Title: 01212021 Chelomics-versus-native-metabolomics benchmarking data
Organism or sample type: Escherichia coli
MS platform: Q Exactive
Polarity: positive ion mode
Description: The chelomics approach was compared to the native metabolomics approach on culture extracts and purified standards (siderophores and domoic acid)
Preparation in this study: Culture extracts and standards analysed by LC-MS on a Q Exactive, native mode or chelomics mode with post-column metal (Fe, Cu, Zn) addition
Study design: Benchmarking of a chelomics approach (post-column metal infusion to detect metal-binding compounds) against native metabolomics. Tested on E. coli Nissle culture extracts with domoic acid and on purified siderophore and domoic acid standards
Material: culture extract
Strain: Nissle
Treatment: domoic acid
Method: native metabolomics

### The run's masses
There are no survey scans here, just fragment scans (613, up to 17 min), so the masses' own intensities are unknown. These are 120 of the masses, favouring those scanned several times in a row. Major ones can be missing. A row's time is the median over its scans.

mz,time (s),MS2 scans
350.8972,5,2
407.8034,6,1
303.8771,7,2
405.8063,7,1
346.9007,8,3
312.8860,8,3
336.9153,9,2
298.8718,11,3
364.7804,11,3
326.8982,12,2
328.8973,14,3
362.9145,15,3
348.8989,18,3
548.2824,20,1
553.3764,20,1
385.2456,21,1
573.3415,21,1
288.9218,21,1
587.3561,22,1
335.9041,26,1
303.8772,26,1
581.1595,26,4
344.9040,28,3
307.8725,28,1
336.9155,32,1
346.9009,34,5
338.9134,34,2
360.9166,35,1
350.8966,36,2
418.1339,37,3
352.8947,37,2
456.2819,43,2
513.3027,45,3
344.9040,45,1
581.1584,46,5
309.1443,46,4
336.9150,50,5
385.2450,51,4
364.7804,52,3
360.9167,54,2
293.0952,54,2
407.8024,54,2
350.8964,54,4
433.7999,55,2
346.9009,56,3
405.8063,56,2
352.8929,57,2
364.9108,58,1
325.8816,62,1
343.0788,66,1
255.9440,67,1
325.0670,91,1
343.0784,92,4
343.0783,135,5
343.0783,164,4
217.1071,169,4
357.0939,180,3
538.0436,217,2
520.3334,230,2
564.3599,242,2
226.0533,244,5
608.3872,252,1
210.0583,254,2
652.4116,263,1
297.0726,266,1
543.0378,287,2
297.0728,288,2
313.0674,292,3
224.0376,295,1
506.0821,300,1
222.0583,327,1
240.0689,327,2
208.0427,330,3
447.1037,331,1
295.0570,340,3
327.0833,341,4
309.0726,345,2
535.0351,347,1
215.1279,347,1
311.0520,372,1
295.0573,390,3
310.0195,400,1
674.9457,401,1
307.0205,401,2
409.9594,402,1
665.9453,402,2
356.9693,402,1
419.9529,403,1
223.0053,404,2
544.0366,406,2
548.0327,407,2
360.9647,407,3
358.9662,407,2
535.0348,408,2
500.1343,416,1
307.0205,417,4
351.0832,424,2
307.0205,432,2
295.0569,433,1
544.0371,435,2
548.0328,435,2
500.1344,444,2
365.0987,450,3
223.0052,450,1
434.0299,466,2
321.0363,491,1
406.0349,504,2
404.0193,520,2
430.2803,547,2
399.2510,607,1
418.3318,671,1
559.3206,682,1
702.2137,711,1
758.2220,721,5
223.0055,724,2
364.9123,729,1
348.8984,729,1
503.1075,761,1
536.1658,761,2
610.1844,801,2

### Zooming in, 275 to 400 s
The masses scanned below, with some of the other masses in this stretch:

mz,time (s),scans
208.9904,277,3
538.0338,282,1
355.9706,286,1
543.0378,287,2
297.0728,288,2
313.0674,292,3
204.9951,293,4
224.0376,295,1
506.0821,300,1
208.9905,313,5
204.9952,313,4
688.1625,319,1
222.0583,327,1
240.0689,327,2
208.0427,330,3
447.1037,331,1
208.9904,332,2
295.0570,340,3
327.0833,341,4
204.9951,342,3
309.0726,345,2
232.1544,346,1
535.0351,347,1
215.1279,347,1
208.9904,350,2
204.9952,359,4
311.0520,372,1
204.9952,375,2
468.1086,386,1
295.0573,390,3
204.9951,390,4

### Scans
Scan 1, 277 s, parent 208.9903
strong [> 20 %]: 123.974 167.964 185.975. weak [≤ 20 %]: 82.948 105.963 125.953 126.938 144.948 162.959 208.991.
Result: Reads as inorganic or metal-containing ion. Confidence 0.80.

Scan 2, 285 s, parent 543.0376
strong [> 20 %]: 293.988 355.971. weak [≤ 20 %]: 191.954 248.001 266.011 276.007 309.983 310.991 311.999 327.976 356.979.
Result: Reads as inorganic or metal-containing ion. Confidence 0.80.

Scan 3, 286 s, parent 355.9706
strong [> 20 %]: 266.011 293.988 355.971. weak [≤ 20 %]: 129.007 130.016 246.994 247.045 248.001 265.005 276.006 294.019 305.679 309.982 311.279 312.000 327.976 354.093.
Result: Probably not a sample metabolite as such: iron adduct ion, FeC11H10NO9+. Confidence 0.54.

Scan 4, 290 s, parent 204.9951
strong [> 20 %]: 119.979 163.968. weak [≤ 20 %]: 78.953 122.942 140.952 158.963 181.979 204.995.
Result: Reads as inorganic or metal-containing ion. Confidence 0.80.

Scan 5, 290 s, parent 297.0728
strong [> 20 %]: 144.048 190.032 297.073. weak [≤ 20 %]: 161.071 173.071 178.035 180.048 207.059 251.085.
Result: Likely OCC1CSC(C2CSC(c3ccccc3O)=N2)N1 (C13H16N2O2S2, [M+H]+). Confidence 0.78.
Possible structures for C13H16N2O2S2 [M+H]+ (probability): OCC1CSC(C2CSC(c3ccccc3O)=N2)N1 0.78; other 0.22
Peak assignments: 144.048: C6H10NOS+; 173.071: C10H9N2O+; 178.035: C6H12NOS2+; 190.032: C10H8NOS+; 207.059: C10H11N2OS+ (C3H6OS lost); 251.085: C12H15N2O2S+ (CH2S lost); 297.073: precursor

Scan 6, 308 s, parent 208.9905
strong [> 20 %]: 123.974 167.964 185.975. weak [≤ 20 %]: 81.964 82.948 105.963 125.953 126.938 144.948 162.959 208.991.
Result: Reads as inorganic or metal-containing ion. Confidence 0.80.

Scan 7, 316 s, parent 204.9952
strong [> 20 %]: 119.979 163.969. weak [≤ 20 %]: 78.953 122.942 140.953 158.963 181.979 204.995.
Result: Reads as inorganic or metal-containing ion. Confidence 0.80.

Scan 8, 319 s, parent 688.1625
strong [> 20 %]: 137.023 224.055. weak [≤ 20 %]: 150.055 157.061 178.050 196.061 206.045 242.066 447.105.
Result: Likely apo-Enterobactin, O=C(NC(COC(=O)C(COC(=O)C(CO)NC(=O)c1cccc(O)c1O)NC(=O)c1cccc(O)c1O)C(=O)O)c1cccc(O)c1O (C30H29N3O16, [M+H]+). Confidence 0.72.
Possible structures for C30H29N3O16 [M+H]+ (probability): apo-Enterobactin, O=C(NC(COC(=O)C(COC(=O)C(CO)NC(=O)c1cccc(O)c1O)NC(=O)c1cccc(O)c1O)C(=O)O)c1cccc(O)c1O 0.72; O=C(NC(CO)C(=O)N(C(=O)c1cccc(O)c1O)C(CO)C(=O)N(C(=O)c1cccc(O)c1O)C(CO)C(=O)O)c1cccc(O)c1O 0.06; O=C(NC(CO)C(=O)OCC(NC(=O)c1cccc(O)c1O)C(=O)OC(=O)C(CO)NC(=O)c1cccc(O)c1O)c1cccc(O)c1O 0.05; other 0.17
Peak assignments: 137.023: C7H5O3+; 178.050: C9H8NO3+; 196.061: C9H10NO4+; 206.045: C10H8NO4+; 224.055: C10H10NO5+; 447.105: C20H19N2O10+

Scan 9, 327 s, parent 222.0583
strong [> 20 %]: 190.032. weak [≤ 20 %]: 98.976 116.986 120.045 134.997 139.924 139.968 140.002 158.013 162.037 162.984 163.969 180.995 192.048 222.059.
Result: Probably not a sample metabolite as such: calcium adduct ion, CaC5H16N3O2S+. Confidence 0.66.

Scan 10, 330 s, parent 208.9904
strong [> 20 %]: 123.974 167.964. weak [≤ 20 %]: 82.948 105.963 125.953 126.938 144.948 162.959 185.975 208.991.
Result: Reads as inorganic or metal-containing ion. Confidence 0.80.

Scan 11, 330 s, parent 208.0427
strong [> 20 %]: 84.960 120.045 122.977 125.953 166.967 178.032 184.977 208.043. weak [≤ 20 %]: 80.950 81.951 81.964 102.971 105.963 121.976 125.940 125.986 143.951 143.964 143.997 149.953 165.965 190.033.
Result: The ion is C10H10NO2S+. This scan alone may not settle the call. Some main peaks are unassigned, so the spectrum may be mixed.

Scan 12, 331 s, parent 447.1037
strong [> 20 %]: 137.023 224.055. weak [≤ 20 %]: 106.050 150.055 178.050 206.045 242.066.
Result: Ion formula probably C20H19N2O10+. Confidence 0.88.
Peak assignments: 137.023: C7H5O3+; 150.055: C8H8NO2+; 178.050: C9H8NO3+; 206.045: C10H8NO4+; 224.055: C10H10NO5+

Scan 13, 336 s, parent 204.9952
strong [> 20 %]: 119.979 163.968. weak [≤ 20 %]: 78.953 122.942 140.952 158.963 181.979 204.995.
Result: Reads as inorganic or metal-containing ion. Confidence 0.80.

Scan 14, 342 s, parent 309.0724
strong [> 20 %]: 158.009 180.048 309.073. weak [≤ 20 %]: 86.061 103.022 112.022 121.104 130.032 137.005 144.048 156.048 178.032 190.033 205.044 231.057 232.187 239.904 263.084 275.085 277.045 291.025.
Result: Likely formula C14H16N2O2S2 ([M+H]+, ion C14H17N2O2S2+). Confidence 0.86.
Peak assignments: 86.061: C4H8NO+; 103.022: C4H7OS+; 112.022: C5H6NS+; 130.032: C5H8NOS+; 137.005: C7H5OS+; 144.048: C6H10NOS+; 156.048: C7H10NOS+; 158.009: C6H8NS2+; 178.032: C9H8NOS+; 180.048: C9H10NOS+; 190.033: C10H8NOS+; 205.044: C10H9N2OS+; 263.084: C13H15N2O2S+ (CH2S lost); 275.085: C14H15N2O2S+ (H2S lost); 277.045: C13H13N2OS2+ (CH4O lost); 309.073: precursor

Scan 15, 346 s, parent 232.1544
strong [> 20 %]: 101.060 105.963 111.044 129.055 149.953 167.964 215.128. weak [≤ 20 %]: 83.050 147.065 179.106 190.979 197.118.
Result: The ion is C11H22NO4+. This ion alone may not settle the call. Some main peaks are unassigned, so the spectrum may be mixed.

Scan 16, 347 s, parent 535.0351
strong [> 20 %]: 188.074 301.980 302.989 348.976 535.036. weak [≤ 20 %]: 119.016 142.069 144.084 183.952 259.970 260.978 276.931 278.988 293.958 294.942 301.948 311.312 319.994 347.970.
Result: Ranked ion formulas (unconfirmed): C14H19N2O18S+ 0.16. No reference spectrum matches.

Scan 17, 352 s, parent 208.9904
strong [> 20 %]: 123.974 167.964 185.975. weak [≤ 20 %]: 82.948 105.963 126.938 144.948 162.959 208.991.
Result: Reads as inorganic or metal-containing ion. Confidence 0.80.

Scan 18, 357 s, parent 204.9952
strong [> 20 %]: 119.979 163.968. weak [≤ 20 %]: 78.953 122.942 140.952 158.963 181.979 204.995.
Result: Reads as inorganic or metal-containing ion. Confidence 0.80.

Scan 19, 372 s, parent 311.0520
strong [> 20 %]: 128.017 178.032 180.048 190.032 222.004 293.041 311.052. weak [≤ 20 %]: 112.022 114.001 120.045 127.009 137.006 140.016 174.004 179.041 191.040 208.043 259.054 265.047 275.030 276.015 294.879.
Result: Tentatively O=C(O)C1CSC(C2CSC(c3ccccc3O)=N2)N1 (C13H14N2O3S2, [M+H]+). Confidence 0.69.
Possible structures for C13H14N2O3S2 [M+H]+ (probability): O=C(O)C1CSC(C2CSC(c3ccccc3O)=N2)N1 0.69; other 0.31
Peak assignments: 114.001: C4H4NOS+; 120.045: C7H6NO+; 128.017: C5H6NOS+; 137.006: C7H5OS+; 140.016: C6H6NOS+; 174.004: C6H8NOS2+; 178.032: C9H8NOS+; 180.048: C9H10NOS+; 190.032: C10H8NOS+; 222.004: C10H8NOS2+ (C3H7NO2 lost); 265.047: C12H13N2OS2+ (CH2O2 lost); 275.030: C13H11N2OS2+ (2 H2O lost); 276.015: C13H10NO2S2+ (H2O + NH3 lost); 293.041: C13H13N2O2S2+ (H2O lost); 311.052: precursor

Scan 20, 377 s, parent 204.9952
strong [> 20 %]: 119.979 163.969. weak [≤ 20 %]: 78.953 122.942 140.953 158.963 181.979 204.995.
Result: Reads as inorganic or metal-containing ion. Confidence 0.80.

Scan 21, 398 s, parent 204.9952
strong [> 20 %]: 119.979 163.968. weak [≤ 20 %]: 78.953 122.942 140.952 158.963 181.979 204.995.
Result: Reads as inorganic or metal-containing ion. Confidence 0.80.

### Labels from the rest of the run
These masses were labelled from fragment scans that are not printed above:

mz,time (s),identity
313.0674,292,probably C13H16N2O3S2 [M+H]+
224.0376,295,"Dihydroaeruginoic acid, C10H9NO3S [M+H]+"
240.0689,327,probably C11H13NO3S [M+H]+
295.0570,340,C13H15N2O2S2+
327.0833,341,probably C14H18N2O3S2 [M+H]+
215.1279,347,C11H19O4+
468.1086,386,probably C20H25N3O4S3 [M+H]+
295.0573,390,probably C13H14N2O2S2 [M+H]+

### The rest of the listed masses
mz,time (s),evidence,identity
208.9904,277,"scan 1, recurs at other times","probably an inorganic or metal-containing ion (perhaps background, or a peak's tail)"
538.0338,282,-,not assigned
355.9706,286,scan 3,probably an iron adduct ion
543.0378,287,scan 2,probably an inorganic or metal-containing ion
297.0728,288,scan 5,"likely OCC1CSC(C2CSC(c3ccccc3O)=N2)N1, C13H16N2O2S2 [M+H]+"
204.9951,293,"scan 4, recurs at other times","probably an inorganic or metal-containing ion (perhaps background, or a peak's tail)"
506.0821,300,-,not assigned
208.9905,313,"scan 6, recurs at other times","probably an inorganic or metal-containing ion (perhaps background, or a peak's tail)"
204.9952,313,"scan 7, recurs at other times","probably an inorganic or metal-containing ion (perhaps background, or a peak's tail)"
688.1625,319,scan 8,"likely apo-Enterobactin, C30H29N3O16 [M+H]+"
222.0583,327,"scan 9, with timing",probably [M+H-H2O]+ of the molecule that gives 240.0689 (C11H13NO3S)
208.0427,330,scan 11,probably C10H10NO2S+ (the spectrum may be mixed)
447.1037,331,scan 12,tentatively C20H19N2O10+
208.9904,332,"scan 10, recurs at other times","probably an inorganic or metal-containing ion (perhaps background, or a peak's tail)"
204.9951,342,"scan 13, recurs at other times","probably an inorganic or metal-containing ion (perhaps background, or a peak's tail)"
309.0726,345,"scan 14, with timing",probably [M+H-H2O]+ of the molecule that gives 327.0833 (C14H18N2O3S2)
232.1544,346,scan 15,probably C11H22NO4+ (the spectrum may be mixed)
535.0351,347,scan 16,not assigned
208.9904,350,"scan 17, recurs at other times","probably an inorganic or metal-containing ion (perhaps background, or a peak's tail)"
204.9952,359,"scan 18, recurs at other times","probably an inorganic or metal-containing ion (perhaps background, or a peak's tail)"
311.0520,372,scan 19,"tentatively O=C(O)C1CSC(C2CSC(c3ccccc3O)=N2)N1, C13H14N2O3S2 [M+H]+"
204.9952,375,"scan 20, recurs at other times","probably an inorganic or metal-containing ion (perhaps background, or a peak's tail)"
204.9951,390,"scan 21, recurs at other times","probably an inorganic or metal-containing ion (perhaps background, or a peak's tail)"

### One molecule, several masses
- At 327 s, 2 masses probably come from one molecule, C11H13NO3S: 240.0689 [M+H]+ and 222.0583 [M+H-H2O]+.
- At 341 s, 2 masses probably come from one molecule, C14H18N2O3S2: 327.0833 [M+H]+ and 309.0726 [M+H-H2O]+.